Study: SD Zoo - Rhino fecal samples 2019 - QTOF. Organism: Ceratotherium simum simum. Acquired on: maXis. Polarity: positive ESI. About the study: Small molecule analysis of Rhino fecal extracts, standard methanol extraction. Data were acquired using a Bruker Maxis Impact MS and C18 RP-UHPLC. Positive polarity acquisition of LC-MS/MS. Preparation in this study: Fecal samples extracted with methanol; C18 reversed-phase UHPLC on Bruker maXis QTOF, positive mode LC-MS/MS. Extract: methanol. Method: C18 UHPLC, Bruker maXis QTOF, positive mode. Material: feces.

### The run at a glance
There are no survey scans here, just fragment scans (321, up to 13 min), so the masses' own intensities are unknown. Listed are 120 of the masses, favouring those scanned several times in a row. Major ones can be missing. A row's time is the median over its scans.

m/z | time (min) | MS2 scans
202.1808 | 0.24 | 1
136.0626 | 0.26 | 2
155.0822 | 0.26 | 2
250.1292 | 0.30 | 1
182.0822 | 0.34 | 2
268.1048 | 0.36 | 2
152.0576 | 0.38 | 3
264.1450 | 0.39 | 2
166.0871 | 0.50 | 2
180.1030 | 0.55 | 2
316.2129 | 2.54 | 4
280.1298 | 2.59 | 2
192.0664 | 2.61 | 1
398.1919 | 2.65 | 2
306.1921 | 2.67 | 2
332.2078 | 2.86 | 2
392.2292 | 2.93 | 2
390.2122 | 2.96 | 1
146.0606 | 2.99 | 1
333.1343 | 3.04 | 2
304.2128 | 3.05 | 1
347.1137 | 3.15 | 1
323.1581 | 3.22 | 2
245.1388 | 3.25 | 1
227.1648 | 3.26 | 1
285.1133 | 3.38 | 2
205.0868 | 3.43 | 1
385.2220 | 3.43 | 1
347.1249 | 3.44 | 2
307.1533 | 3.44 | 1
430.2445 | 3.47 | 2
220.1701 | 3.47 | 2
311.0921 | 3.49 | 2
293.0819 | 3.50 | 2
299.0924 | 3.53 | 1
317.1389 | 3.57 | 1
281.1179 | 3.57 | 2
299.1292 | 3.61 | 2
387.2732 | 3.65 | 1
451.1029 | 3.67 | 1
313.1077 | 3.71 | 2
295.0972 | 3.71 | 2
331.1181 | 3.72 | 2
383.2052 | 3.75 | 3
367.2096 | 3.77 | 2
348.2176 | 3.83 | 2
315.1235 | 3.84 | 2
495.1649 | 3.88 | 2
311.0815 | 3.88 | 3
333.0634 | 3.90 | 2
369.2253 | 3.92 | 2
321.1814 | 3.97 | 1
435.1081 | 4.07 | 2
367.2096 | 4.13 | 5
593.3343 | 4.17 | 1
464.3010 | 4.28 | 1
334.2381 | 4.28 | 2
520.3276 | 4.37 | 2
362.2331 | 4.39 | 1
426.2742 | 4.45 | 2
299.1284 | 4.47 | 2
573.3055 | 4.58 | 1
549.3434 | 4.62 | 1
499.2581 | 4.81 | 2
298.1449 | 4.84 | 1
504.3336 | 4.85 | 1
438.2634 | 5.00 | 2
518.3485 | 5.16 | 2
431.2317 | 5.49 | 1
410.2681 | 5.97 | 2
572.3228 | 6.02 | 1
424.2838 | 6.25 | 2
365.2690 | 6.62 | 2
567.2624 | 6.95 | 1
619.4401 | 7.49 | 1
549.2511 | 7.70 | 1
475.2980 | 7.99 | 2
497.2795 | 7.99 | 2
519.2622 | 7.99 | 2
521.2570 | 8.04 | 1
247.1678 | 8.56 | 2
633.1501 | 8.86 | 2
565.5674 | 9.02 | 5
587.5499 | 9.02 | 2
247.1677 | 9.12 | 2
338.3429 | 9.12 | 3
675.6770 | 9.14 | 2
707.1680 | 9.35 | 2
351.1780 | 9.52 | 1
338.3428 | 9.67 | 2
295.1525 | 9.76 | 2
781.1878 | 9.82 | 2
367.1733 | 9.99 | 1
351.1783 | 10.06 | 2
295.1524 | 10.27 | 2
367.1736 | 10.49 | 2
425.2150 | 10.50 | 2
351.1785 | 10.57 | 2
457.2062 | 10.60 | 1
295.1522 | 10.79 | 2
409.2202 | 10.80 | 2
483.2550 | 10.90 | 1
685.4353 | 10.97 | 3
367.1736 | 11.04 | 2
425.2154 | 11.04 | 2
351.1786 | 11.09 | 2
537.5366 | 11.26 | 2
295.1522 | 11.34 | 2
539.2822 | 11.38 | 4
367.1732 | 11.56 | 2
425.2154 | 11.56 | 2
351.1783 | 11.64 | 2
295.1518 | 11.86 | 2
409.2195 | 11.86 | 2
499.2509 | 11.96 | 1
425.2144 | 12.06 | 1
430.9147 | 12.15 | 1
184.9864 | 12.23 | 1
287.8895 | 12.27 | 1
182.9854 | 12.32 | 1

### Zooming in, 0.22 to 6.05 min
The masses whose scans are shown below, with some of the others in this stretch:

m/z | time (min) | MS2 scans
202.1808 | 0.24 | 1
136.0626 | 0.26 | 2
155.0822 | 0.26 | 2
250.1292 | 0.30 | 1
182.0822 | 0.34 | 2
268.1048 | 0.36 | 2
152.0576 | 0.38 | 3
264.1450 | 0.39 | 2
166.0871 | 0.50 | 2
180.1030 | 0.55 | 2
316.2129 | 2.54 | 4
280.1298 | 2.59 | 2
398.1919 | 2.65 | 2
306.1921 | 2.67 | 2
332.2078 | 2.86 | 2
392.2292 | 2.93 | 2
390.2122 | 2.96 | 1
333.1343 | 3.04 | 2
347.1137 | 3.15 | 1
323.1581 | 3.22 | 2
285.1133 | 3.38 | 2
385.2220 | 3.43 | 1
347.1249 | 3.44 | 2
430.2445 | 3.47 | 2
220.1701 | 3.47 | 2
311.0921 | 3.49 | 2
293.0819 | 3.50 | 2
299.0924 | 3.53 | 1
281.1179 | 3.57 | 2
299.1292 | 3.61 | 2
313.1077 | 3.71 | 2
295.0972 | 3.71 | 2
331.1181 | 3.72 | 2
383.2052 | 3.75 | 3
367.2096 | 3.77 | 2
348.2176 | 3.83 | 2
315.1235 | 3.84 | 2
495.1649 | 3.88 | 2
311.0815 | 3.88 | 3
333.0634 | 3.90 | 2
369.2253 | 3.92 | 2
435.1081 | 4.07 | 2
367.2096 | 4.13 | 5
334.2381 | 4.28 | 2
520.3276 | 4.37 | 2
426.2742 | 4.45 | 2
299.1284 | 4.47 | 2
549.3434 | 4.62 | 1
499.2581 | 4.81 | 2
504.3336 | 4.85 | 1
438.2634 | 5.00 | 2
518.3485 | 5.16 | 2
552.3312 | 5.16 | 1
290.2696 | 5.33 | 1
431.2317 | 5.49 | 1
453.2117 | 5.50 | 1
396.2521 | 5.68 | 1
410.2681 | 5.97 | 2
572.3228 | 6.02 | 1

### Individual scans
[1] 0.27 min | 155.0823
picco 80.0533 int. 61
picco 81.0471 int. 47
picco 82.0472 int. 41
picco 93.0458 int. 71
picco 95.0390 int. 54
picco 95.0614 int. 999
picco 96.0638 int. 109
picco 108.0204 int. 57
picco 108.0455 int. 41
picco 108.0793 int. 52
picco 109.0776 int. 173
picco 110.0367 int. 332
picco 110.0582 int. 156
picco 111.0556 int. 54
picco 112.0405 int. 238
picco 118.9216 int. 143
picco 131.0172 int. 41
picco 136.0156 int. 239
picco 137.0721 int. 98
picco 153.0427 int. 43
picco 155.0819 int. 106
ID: C7H11N2O2+; most likely C7H10N2O2 as [M+H]+. No structure assigned. Confidence 0.96.
Peak formulas, by exact mass: 93.0458: C5H5N2+ (C2H6O2 lost) | 95.0614: C5H7N2+ (C2H4O2 lost) | 108.0455: C6H6NO+ (CH5NO lost) | 109.0776: C6H9N2+ (CH2O2 lost) | 111.0556: C5H7N2O+ (C2H4O lost) | 112.0405: C5H6NO2+ (C2H5N lost) | 137.0721: C7H9N2O+ (H2O lost) | 155.0819: precursor

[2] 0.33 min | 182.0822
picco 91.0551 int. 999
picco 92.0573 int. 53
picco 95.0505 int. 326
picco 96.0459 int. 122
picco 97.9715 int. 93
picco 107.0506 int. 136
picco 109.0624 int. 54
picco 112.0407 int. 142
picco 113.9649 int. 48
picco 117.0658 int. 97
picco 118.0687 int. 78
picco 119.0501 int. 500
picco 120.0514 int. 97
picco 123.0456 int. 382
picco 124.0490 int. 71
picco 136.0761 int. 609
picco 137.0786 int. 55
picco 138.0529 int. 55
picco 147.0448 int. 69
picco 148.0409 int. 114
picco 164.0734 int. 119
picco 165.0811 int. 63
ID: Tentative: Tyrosine (C9H11NO3, [M+H]+), NC(Cc1ccc(O)cc1)C(=O)O, or a close isomer. The spectrum does not separate it from 3-Hydroxyphenylalanine (NC(Cc1cccc(O)c1)C(=O)O).
Peak formulas, by exact mass: 91.0551: C7H7+ (C2H5NO3 lost) | 95.0505: C6H7O+ (C3H5NO2 lost) | 107.0506: C7H7O+ (C2H5NO2 lost) | 119.0501: C8H7O+ (CH5NO2 lost) | 123.0456: C7H7O2+ (C2H5NO lost) | 136.0761: C8H10NO+ (CH2O2 lost)

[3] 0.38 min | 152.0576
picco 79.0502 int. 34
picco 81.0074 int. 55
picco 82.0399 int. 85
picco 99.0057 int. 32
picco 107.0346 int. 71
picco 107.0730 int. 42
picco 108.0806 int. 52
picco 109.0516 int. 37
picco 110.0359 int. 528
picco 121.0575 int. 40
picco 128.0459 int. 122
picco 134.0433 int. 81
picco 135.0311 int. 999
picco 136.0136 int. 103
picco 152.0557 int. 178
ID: Neutral formula C5H5N5O ([M+H]+); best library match guanine, SMILES Nc1nc(=O)c2[nH]cnc2[nH]1.
Peak formulas, by exact mass: 109.0516: C4H5N4+ (HNCO lost) | 110.0359: C4H4N3O+ (CH2N2 lost) | 135.0311: C5H3N4O+ (NH3 lost)

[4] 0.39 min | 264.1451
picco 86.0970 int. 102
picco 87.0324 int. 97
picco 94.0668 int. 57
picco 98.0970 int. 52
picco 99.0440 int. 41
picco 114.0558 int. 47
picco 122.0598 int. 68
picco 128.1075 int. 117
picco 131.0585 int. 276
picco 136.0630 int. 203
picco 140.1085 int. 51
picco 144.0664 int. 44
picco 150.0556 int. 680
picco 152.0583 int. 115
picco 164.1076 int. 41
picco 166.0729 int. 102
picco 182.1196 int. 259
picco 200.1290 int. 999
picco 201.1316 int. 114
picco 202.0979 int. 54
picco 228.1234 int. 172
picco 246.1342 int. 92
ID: C11H22NO6+; most likely C11H21NO6 as [M+H]+. No structure assigned. Confidence 0.95. Class: Carboxylic acids and derivatives.
Peak formulas, by exact mass: 86.0970: C5H12N+ | 94.0668: C6H8N+ | 98.0970: C6H12N+ | 99.0440: C5H7O2+ | 114.0558: C5H8NO2+ | 122.0598: C7H8NO+ | 128.1075: C7H14NO+ | 140.1085: C8H14NO+ | 144.0664: C6H10NO3+ | 150.0556: C8H8NO2+ | 164.1076: C10H14NO+ | 166.0729: C5H12NO5+ (C6H10O lost) | 182.1196: C10H16NO2+ | 200.1290: C10H18NO3+ (CH2O2 + H2O lost) | 228.1234: C11H18NO4+ (2 H2O lost) | 246.1342: C11H20NO5+ (H2O lost)
Structure candidates for C11H21NO6 [M+H]+, most likely first: 12% CC(C)CC(NCC(=O)C(O)C(O)CO)C(=O)O | 11% CC(C)CC(NCC1(O)OCC(O)C1O)C(=O)O (in silico) | 77% something else

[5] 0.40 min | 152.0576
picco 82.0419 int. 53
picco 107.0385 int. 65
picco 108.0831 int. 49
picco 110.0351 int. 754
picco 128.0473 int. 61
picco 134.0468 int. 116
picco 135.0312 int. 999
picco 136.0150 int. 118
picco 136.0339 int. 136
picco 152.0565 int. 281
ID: Ion formula C5H6N5O+; adduct and structure open. Confidence 1.00. Class: Imidazopyrimidines.
Peak formulas, by exact mass: 110.0351: C4H4N3O+ (CH2N2 lost) | 134.0468: C5H4N5+ (H2O lost) | 135.0312: C5H3N4O+ (NH3 lost) | 152.0565: precursor

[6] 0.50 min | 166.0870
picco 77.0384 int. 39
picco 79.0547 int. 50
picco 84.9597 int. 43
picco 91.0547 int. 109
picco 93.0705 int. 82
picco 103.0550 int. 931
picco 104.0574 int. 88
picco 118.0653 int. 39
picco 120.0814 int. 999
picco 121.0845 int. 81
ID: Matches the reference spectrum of Phenylalanine. Formula C9H11NO2, ion [M+H]+, structure NC(Cc1ccccc1)C(=O)O.
Peak formulas, by exact mass: 79.0547: C6H7+ from *c1ccccc1 | 91.0547: C7H7+ benzyl/tropylium | 93.0705: C7H9+ from *Cc1ccccc1 | 103.0550: C8H7+ (CH5NO2 lost) | 120.0814: C8H10N+ phenylalanine immonium

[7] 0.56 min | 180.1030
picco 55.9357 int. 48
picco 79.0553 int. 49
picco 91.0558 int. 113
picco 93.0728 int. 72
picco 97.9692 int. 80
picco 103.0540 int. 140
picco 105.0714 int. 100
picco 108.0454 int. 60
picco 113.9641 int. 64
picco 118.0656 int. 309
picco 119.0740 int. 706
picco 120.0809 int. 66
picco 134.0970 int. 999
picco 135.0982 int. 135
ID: C10H14NO2+; most likely C10H13NO2 as [M+H]+. No structure assigned. Confidence 0.99.
Peak formulas, by exact mass: 79.0553: C6H7+ | 91.0558: C7H7+ (C3H7NO2 lost) | 103.0540: C8H7+ (C2H7NO2 lost) | 105.0714: C8H9+ (C2H5NO2 lost) | 108.0454: C6H6NO+ (C4H8O lost) | 118.0656: C8H8N+ (C2H6O2 lost) | 120.0809: C8H10N+ (C2H4O2 lost) | 134.0970: C9H12N+ (CH2O2 lost)
Structure candidates for C10H13NO2 [M+H]+, most likely first: 46% N-Methylphenylalanine, CNC(Cc1ccccc1)C(=O)O | 54% something else

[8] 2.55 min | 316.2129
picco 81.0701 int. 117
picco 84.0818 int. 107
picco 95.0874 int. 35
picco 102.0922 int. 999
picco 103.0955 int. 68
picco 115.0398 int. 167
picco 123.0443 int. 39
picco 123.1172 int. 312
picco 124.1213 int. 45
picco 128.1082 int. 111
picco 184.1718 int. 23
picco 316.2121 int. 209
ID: C16H30NO5+; most likely C16H29NO5 as [M+H]+. No structure assigned. Confidence 0.91.
Peak formulas, by exact mass: 81.0701: C6H9+ | 84.0818: C5H10N+ | 102.0922: C5H12NO+ | 115.0398: C5H7O3+ | 123.1172: C9H15+ | 128.1082: C7H14NO+ | 316.2121: precursor
Structure candidates for C16H29NO5 [M+H]+, most likely first: 11% COC(=O)CCC(=O)OCCN1C(C)(C)CC(O)CC1(C)C | 3% CC1(C)CC(OC(=O)CCCC(=O)O)CC(C)(C)N1CCO (in silico) | 3% COC(=O)CCC(=O)OC1CC(C)(C)N(CCO)C(C)(C)C1 (in silico) | 83% something else

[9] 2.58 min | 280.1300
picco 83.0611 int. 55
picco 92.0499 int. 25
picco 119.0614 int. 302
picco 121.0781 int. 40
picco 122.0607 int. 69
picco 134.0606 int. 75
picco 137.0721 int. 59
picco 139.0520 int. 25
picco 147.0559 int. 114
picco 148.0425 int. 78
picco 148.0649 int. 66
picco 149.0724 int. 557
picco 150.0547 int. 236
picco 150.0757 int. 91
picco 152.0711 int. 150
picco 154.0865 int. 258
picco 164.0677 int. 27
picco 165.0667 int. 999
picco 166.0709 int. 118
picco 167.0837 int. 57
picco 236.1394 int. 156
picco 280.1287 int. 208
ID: Ion formula C13H18N3O4+; adduct and structure open. Confidence 0.93.
Peak formulas, by exact mass: 83.0611: C4H7N2+ | 119.0614: C7H7N2+ | 122.0607: C7H8NO+ | 134.0606: C8H8NO+ | 137.0721: C7H9N2O+ | 147.0559: C8H7N2O+ | 149.0724: C8H9N2O+ | 150.0547: C8H8NO2+ | 152.0711: C8H10NO2+ | 154.0865: C8H12NO2+ | 165.0667: C8H9N2O2+ | 167.0837: C8H11N2O2+ | 236.1394: C12H18N3O2+ (CO2 lost) | 280.1287: precursor
Structure candidates for C13H17N3O4 [M+H]+, most likely first: 12% Cc1ncc(CO)c(C=NN2CCCC2C(=O)O)c1O (in silico) | 88% something else

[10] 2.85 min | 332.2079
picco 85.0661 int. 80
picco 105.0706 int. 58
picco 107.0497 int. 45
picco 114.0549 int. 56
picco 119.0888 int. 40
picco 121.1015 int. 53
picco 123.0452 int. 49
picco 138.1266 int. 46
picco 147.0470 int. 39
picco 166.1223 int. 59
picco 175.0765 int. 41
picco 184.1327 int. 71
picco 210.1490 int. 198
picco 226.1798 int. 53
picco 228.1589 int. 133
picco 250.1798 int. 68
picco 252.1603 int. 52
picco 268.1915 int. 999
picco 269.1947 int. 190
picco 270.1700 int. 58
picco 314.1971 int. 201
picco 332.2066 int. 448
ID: C16H30NO6+; most likely C16H29NO6 as [M+H]+. No structure assigned. Confidence 0.92.
Peak formulas, by exact mass: 85.0661: C5H9O+ | 105.0706: C8H9+ | 107.0497: C7H7O+ | 114.0549: C5H8NO2+ | 121.1015: C9H13+ | 123.0452: C7H7O2+ | 166.1223: C10H16NO+ | 175.0765: C11H11O2+ | 184.1327: C10H18NO2+ | 210.1490: C12H20NO2+ | 226.1798: C13H24NO2+ | 228.1589: C12H22NO3+ | 252.1603: C14H22NO3+ | 268.1915: C15H26NO3+ (CH2O2 + H2O lost) | 270.1700: C14H24NO4+ (C2H6O2 lost) | 314.1971: C16H28NO5+ (H2O lost) | 332.2066: precursor

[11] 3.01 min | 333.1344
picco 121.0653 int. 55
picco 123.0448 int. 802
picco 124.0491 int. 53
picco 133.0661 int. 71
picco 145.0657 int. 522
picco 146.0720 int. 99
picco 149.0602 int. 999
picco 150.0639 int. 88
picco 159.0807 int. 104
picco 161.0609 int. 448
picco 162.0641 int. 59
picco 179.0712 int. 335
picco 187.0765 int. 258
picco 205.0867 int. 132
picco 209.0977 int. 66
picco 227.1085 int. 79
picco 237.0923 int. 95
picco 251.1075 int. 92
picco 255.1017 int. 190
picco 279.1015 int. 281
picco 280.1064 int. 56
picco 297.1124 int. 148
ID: Ion formula C18H21O6+; adduct and structure open. Confidence 1.00.
Peak formulas, by exact mass: 121.0653: C8H9O+ | 123.0448: C7H7O2+ | 133.0661: C9H9O+ | 145.0657: C10H9O+ | 149.0602: C9H9O2+ | 159.0807: C11H11O+ | 161.0609: C10H9O2+ | 179.0712: C10H11O3+ | 187.0765: C12H11O2+ | 205.0867: C12H13O3+ | 209.0977: C15H13O+ | 227.1085: C15H15O2+ | 237.0923: C16H13O2+ | 251.1075: C17H15O2+ | 255.1017: C16H15O3+ (C2H6O3 lost) | 279.1015: C18H15O3+ (3 H2O lost) | 297.1124: C18H17O4+ (2 H2O lost)

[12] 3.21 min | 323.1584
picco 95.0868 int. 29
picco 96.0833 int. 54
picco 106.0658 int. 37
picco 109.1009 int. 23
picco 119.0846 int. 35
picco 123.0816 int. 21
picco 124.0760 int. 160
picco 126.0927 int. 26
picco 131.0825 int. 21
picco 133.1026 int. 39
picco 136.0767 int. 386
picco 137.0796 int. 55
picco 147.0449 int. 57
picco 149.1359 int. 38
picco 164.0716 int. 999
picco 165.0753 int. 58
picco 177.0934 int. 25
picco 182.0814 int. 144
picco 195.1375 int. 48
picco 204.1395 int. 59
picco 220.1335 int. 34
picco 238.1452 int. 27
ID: Ion formula C16H23N2O5+; adduct and structure open. Confidence 0.98.
Peak formulas, by exact mass: 124.0760: C7H10NO+ | 136.0767: C8H10NO+ | 147.0449: C9H7O2+ | 164.0716: C9H10NO2+ | 182.0814: C9H12NO3+ | 195.1375: C12H19O2+ | 204.1395: C13H18NO+

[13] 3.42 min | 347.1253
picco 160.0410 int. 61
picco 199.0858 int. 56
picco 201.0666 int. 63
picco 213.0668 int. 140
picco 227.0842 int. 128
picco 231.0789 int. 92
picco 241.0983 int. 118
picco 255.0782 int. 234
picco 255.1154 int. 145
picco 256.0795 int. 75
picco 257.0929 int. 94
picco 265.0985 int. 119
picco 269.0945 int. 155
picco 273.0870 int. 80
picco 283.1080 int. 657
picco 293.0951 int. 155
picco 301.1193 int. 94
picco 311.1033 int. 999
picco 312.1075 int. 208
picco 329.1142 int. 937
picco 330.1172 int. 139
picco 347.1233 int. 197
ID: C17H19N2O6+; most likely C17H18N2O6 as [M+H]+. No structure assigned. Confidence 0.94.
Peak formulas, by exact mass: 160.0410: C9H6NO2+ | 201.0666: C11H9N2O2+ | 213.0668: C12H9N2O2+ | 227.0842: C13H11N2O2+ | 231.0789: C12H11N2O3+ | 241.0983: C14H13N2O2+ | 255.0782: C14H11N2O3+ (C3H8O3 lost) | 255.1154: C15H15N2O2+ (C2H4O4 lost) | 257.0929: C14H13N2O3+ (C3H6O3 lost) | 265.0985: C16H13N2O2+ | 269.0945: C15H13N2O3+ (C2H6O3 lost) | 273.0870: C14H13N2O4+ (C3H6O2 lost) | 283.1080: C16H15N2O3+ (CH2O2 + H2O lost) | 293.0951: C17H13N2O3+ (3 H2O lost) | 301.1193: C16H17N2O4+ (CH2O2 lost) | 311.1033: C17H15N2O4+ (2 H2O lost) | 329.1142: C17H17N2O5+ (H2O lost) | 347.1233: precursor

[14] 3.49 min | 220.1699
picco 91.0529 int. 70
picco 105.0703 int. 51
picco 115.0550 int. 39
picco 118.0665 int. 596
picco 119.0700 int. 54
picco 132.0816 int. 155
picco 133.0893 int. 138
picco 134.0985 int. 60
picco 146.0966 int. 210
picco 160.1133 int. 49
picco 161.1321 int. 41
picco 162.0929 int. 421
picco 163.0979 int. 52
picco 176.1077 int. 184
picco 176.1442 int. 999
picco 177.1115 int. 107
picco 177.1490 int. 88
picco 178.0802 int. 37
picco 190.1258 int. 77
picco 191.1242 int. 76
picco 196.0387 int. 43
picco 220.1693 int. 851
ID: C14H22NO+; most likely C14H21NO as [M+H]+. No structure assigned. Confidence 0.96.
Peak formulas, by exact mass: 105.0703: C8H9+ | 118.0665: C8H8N+ | 132.0816: C9H10N+ (C5H12O lost) | 134.0985: C9H12N+ (C5H10O lost) | 146.0966: C10H12N+ (C4H10O lost) | 160.1133: C11H14N+ (C3H8O lost) | 161.1321: C12H17+ (C2H5NO lost) | 162.0929: C10H12NO+ (C4H10 lost) | 176.1077: C11H14NO+ (C3H8 lost) | 176.1442: C12H18N+ (C2H4O lost) | 190.1258: C12H16NO+ (C2H6 lost) | 220.1693: precursor
Structure candidates for C14H21NO [M+H]+, most likely first: 14% 4-(4-butylphenyl)morpholine, CCCCc1ccc(N2CCOCC2)cc1 | 5% 4-[4-(2-methylpropyl)phenyl]morpholine, CC(C)Cc1ccc(N2CCOCC2)cc1 | 4% 4-[3-(2-methylpropyl)phenyl]morpholine, CC(C)Cc1cccc(N2CCOCC2)c1 | 77% something else

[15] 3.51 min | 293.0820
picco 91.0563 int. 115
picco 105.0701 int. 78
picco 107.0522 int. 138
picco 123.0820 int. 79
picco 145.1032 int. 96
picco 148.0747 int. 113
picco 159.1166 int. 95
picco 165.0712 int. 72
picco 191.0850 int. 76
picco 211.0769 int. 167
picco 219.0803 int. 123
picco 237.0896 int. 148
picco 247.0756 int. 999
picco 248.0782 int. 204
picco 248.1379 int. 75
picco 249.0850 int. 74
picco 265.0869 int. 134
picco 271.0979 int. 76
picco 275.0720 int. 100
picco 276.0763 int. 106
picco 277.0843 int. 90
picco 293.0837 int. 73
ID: Ion formula C18H13O4+; adduct and structure open. Confidence 1.00.
Peak formulas, by exact mass: 91.0563: C7H7+ | 165.0712: C13H9+ | 191.0850: C15H11+ | 211.0769: C14H11O2+ (C4H2O2 lost) | 219.0803: C16H11O+ (C2H2O3 lost) | 247.0756: C17H11O2+ (CH2O2 lost) | 265.0869: C17H13O3+ (CO lost) | 275.0720: C18H11O3+ (H2O lost) | 293.0837: precursor
Structure candidates for C18H12O4 [M+H]+, most likely first: 6% 2,3-bis(4-hydroxyphenyl)cyclohexa-2,5-diene-1,4-dione, O=C1C=CC(=O)C(c2ccc(O)cc2)=C1c1ccc(O)cc1 | 4% 4,5,9-trihydroxy-2-methylbenzo[b]fluoren-10-one, Cc1cc(O)c2c(c1)C=C1C(=O)c3c(O)cccc3C(O)=C12 | 90% something else

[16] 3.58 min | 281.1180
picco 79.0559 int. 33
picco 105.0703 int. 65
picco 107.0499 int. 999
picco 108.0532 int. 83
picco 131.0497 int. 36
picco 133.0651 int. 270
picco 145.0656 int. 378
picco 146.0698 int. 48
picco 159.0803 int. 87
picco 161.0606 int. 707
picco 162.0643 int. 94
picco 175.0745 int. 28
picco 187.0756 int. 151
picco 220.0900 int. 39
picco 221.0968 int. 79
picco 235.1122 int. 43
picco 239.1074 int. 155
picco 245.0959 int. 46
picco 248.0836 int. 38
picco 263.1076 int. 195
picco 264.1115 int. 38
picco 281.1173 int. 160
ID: Ion formula C18H17O3+; adduct and structure open. Confidence 1.00.
Peak formulas, by exact mass: 105.0703: C8H9+ | 107.0499: C7H7O+ | 133.0651: C9H9O+ | 145.0656: C10H9O+ | 159.0803: C11H11O+ | 161.0606: C10H9O2+ | 187.0756: C12H11O2+ (C6H6O lost) | 221.0968: C16H13O+ (C2H4O2 lost) | 235.1122: C17H15O+ (CH2O2 lost) | 239.1074: C16H15O2+ (C2H2O lost) | 245.0959: C18H13O+ (2 H2O lost) | 263.1076: C18H15O2+ (H2O lost) | 281.1173: precursor

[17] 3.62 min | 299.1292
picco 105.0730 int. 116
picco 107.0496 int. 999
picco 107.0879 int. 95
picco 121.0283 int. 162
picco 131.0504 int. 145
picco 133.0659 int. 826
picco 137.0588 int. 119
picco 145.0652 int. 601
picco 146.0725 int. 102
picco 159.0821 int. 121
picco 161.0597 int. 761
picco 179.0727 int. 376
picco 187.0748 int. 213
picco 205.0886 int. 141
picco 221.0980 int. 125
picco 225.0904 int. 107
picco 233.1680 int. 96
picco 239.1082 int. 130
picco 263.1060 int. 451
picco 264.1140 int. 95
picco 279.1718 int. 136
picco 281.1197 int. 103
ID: Ion formula C18H19O4+; adduct and structure open. Confidence 1.00.
Peak formulas, by exact mass: 107.0496: C7H7O+ | 121.0283: C7H5O2+ | 131.0504: C9H7O+ | 133.0659: C9H9O+ | 145.0652: C10H9O+ | 159.0821: C11H11O+ | 161.0597: C10H9O2+ | 179.0727: C10H11O3+ | 187.0748: C12H11O2+ | 205.0886: C12H13O3+ (C6H6O lost) | 221.0980: C16H13O+ (C2H6O3 lost) | 225.0904: C15H13O2+ (C3H6O2 lost) | 239.1082: C16H15O2+ (C2H4O2 lost) | 263.1060: C18H15O2+ (2 H2O lost) | 281.1197: C18H17O3+ (H2O lost)

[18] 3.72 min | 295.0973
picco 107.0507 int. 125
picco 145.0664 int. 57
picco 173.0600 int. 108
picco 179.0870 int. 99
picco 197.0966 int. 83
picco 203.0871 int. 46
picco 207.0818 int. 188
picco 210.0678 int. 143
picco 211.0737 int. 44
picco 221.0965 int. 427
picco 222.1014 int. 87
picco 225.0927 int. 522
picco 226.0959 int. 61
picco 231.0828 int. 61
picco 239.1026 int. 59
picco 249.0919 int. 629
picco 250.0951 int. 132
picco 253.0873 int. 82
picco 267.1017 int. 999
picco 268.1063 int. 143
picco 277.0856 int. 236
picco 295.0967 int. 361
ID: Ion formula C18H15O4+; adduct and structure open. Confidence 1.00.
Peak formulas, by exact mass: 107.0507: C7H7O+ | 145.0664: C10H9O+ | 173.0600: C11H9O2+ | 179.0870: C14H11+ | 197.0966: C14H13O+ (C4H2O3 lost) | 203.0871: C16H11+ (C2H4O4 lost) | 207.0818: C15H11O+ (C3H4O3 lost) | 221.0965: C16H13O+ (C2H2O3 lost) | 225.0927: C15H13O2+ (C3H2O2 lost) | 231.0828: C17H11O+ (CH2O2 + H2O lost) | 249.0919: C17H13O2+ (CH2O2 lost) | 253.0873: C16H13O3+ (C2H2O lost) | 267.1017: C17H15O3+ (CO lost) | 277.0856: C18H13O3+ (H2O lost) | 295.0967: precursor

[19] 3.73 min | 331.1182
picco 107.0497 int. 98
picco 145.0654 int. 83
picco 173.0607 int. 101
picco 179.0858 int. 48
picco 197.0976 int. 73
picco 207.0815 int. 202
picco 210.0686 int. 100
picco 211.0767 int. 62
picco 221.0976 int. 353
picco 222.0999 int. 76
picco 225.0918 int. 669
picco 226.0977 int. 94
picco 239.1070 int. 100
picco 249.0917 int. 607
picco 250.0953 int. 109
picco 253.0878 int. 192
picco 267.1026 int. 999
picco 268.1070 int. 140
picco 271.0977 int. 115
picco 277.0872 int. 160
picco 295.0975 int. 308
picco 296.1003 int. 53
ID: C18H19O6+; most likely C18H18O6 as [M+H]+. No structure assigned. Confidence 1.00.
Peak formulas, by exact mass: 107.0497: C7H7O+ | 145.0654: C10H9O+ | 173.0607: C11H9O2+ | 179.0858: C14H11+ | 197.0976: C14H13O+ | 207.0815: C15H11O+ | 211.0767: C14H11O2+ | 221.0976: C16H13O+ | 225.0918: C15H13O2+ | 239.1070: C16H15O2+ (C2H4O4 lost) | 249.0917: C17H13O2+ | 253.0878: C16H13O3+ (C2H6O3 lost) | 267.1026: C17H15O3+ (CH2O2 + H2O lost) | 271.0977: C16H15O4+ (C2H4O2 lost) | 277.0872: C18H13O3+ (3 H2O lost) | 295.0975: C18H15O4+ (2 H2O lost)

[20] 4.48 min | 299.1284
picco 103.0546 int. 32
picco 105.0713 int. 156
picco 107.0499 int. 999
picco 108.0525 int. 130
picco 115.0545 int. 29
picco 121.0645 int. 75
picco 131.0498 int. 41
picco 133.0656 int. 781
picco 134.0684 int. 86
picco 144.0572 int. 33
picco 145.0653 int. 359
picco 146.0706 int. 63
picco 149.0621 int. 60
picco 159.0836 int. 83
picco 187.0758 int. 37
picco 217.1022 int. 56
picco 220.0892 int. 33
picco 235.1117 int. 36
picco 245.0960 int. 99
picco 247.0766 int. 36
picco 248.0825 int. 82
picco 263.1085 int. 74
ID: Tentative: Enterolactone (C18H18O4, [M+H]+), C1(Cc2cccc(O)c2)COC(=O)C1Cc1cccc(O)c1, or a close isomer.
Peak formulas, by exact mass: 103.0546: C8H7+ | 105.0713: C8H9+ | 107.0499: C7H7O+ | 115.0545: C9H7+ | 121.0645: C8H9O+ | 133.0656: C9H9O+ | 145.0653: C10H9O+ | 149.0621: C9H9O2+ | 217.1022: C17H13+ | 245.0960: C18H13O+ (3 H2O lost) | 247.0766: C17H11O2+

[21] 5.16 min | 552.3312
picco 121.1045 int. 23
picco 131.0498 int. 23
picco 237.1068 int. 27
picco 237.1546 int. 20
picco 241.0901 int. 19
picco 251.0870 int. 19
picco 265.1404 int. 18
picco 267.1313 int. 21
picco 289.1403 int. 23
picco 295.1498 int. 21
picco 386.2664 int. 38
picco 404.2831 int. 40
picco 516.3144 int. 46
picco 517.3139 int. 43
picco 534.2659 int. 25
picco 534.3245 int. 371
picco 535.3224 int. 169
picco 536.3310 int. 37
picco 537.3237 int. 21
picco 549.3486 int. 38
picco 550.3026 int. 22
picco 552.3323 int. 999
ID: Tentative composition C33H46NO6+. Confidence 0.82.
Peak formulas, by exact mass: 131.0498: C9H7O+ | 251.0870: C20H11+ | 295.1498: C23H19+ | 404.2831: C24H38NO4+ | 516.3144: C33H42NO4+ (2 H2O lost) | 534.3245: C33H44NO5+ (H2O lost) | 552.3323: precursor

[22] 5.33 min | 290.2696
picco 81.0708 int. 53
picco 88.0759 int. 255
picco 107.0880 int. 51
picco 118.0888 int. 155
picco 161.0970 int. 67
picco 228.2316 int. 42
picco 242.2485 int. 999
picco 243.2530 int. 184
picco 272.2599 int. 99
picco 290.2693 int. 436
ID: C16H36NO3+; most likely C16H35NO3 as [M+H]+. No structure assigned. Confidence 0.81.
Peak formulas, by exact mass: 81.0708: C6H9+ | 88.0759: C4H10NO+ | 228.2316: C14H30NO+ (C2H6O2 lost) | 242.2485: C15H32NO+ (CH4O2 lost) | 272.2599: C16H34NO2+ (H2O lost) | 290.2693: precursor
Structure candidates for C16H35NO3 [M+H]+, most likely first: 46% N,N-bis(2-hydroxyethyl)dodecan-1-amine oxide, CCCCCCCCCCCC[N+]([O-])(CCO)CCO | 54% something else

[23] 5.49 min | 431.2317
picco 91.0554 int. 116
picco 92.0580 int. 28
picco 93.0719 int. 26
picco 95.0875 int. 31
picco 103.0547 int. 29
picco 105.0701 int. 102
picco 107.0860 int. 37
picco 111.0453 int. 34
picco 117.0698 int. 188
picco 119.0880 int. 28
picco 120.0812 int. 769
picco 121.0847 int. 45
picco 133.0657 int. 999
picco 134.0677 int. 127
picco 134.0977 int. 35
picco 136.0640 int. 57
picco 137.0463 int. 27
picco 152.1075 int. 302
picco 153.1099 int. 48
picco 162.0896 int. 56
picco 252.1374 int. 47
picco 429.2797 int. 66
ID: Tentative composition C27H31N2O3+. Confidence 0.61.
Peak formulas, by exact mass: 91.0554: C7H7+ | 105.0701: C8H9+ | 117.0698: C9H9+ | 120.0812: C8H10N+ | 133.0657: C9H9O+ | 152.1075: C9H14NO+
Structure candidates for C27H30N2O3 [M+H]+, most likely first: 11% Cc1cc(C)cc(C(=O)NC(Cc2ccccc2)C(=O)NC(CO)Cc2ccccc2)c1 (in silico) | 89% something else

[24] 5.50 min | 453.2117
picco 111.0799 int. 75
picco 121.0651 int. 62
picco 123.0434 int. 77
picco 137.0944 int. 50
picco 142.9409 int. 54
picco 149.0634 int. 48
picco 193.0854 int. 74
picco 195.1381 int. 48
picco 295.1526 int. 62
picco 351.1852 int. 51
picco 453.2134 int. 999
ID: C27H30N2NaO3+; most likely C27H30N2O3 as [M+Na]+. No structure assigned. This ion alone may not settle the call. Confidence 0.76.
Peak formulas, by exact mass: 121.0651: C8H9O+ | 295.1526: C23H19+ | 453.2134: precursor

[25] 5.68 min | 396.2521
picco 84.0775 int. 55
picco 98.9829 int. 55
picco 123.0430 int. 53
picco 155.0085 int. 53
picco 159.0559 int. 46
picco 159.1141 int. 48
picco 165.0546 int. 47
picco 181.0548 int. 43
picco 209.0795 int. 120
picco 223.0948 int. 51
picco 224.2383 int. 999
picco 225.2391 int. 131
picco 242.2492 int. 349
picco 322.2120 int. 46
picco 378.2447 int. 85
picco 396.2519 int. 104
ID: Tentative composition C18H39NO6P+. This scan alone may not settle the call. Confidence 0.79.
Peak formulas, by exact mass: 165.0546: C9H9O3+ | 224.2383: C15H30N+ | 242.2492: C15H32NO+ | 378.2447: C18H37NO5P+ (H2O lost) | 396.2519: precursor

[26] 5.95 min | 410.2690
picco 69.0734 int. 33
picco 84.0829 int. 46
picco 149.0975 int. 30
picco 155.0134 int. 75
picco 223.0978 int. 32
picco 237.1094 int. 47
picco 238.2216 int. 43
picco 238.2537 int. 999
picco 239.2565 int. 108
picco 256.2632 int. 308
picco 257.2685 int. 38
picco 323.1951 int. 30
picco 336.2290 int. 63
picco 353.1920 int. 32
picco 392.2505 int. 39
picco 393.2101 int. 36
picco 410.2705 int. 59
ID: [M+H]+ of LPE O-14:1, C19H40NO6P. Confidence 0.91.
Peak formulas, by exact mass: 84.0829: C5H10N+ | 238.2537: C16H32N+ | 256.2632: C16H34NO+ | 336.2290: C16H35NO4P+ (C3H6O2 lost) | 410.2705: precursor

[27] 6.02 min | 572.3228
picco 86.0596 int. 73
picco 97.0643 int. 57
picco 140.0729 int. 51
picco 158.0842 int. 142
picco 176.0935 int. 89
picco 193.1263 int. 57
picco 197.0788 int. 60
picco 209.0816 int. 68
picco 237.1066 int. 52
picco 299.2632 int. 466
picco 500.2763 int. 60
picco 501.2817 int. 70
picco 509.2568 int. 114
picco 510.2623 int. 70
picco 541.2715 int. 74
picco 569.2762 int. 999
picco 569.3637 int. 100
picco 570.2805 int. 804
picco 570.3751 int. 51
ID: Fragments with one fitting formula: 140.0729 C7H10NO2+, 86.0596 C4H8NO+.

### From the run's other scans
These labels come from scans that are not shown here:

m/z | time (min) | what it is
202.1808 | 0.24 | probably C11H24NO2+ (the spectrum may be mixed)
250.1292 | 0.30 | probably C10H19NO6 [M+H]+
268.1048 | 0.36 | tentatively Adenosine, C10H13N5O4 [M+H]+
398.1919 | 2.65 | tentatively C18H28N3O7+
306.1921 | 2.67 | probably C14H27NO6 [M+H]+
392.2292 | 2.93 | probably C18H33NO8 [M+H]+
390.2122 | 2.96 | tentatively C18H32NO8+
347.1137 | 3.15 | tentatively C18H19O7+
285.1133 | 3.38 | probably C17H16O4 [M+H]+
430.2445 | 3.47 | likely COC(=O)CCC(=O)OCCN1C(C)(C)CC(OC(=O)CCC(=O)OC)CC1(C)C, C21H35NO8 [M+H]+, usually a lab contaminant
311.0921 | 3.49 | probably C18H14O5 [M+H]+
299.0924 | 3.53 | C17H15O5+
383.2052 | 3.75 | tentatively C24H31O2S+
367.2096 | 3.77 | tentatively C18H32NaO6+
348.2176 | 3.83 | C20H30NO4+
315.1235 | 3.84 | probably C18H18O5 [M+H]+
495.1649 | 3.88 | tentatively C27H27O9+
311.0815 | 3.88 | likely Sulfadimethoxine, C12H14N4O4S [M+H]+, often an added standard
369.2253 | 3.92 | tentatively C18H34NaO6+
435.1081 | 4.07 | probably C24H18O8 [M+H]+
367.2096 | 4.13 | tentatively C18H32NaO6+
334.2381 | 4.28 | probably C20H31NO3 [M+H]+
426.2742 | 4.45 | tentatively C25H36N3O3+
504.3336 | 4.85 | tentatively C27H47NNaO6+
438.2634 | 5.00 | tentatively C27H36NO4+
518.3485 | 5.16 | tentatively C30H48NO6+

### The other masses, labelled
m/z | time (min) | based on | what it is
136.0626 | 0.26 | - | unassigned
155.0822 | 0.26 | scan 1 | probably C7H10N2O2 [M+H]+
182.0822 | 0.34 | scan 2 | tentatively Tyrosine or an isomer, C9H11NO3 [M+H]+
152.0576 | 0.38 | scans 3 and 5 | putatively guanine, C5H5N5O [M+H]+
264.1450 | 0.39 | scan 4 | probably C11H21NO6 [M+H]+
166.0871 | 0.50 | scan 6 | putatively Phenylalanine, C9H11NO2 [M+H]+
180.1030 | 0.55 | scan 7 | probably C10H13NO2 [M+H]+
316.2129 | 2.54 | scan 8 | probably C16H29NO5 [M+H]+
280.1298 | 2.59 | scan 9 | C13H18N3O4+
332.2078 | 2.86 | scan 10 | probably C16H29NO6 [M+H]+
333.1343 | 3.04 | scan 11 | C18H21O6+
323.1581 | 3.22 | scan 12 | C16H23N2O5+
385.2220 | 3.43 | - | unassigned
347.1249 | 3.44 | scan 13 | probably C17H18N2O6 [M+H]+
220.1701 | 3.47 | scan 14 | probably C14H21NO [M+H]+
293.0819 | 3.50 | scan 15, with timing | probably [M+H-H2O]+ of the molecule that gives 311.0921 (C18H14O5)
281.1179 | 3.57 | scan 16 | C18H17O3+
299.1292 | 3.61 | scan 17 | C18H19O4+
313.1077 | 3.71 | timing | probably [M+H-H2O]+ of the molecule that gives 331.1181 (C18H18O6)
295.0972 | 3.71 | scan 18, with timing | probably [M+H-2H2O]+ of the molecule that gives 331.1181 (C18H18O6)
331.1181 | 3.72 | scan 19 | probably C18H18O6 [M+H]+
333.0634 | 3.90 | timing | probably [M+Na]+ of the molecule that gives 311.0815 (likely Sulfadimethoxine), often an added standard
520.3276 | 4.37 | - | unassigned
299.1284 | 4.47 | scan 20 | tentatively Enterolactone or an isomer, C18H18O4 [M+H]+
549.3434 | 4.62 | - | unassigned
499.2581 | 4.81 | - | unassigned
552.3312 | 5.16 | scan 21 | tentatively C33H46NO6+
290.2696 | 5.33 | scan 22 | probably C16H35NO3 [M+H]+
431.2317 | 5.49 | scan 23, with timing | probably [M+H]+ of the molecule that gives 453.2117 (C27H30N2O3)
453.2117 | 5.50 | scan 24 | probably C27H30N2O3 [M+Na]+
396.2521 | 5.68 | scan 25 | tentatively C18H39NO6P+
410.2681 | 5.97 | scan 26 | LPE O-14:1, C19H40NO6P [M+H]+
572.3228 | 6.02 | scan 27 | unassigned

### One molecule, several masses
- At 3.49 min, 2 masses probably come from one molecule, C18H14O5: 311.0921 [M+H]+ and 293.0819 [M+H-H2O]+.
- At 3.72 min, 3 masses probably come from one molecule, C18H18O6: 331.1181 [M+H]+, 313.1077 [M+H-H2O]+ and 295.0972 [M+H-2H2O]+.
- At 3.88 min, 2 masses probably come from one molecule, likely Sulfadimethoxine (C12H14N4O4S), often an added standard: 311.0815 [M+H]+ and 333.0634 [M+Na]+.
- At 5.50 min, 2 masses probably come from one molecule, C27H30N2O3: 453.2117 [M+Na]+ and 431.2317 [M+H]+.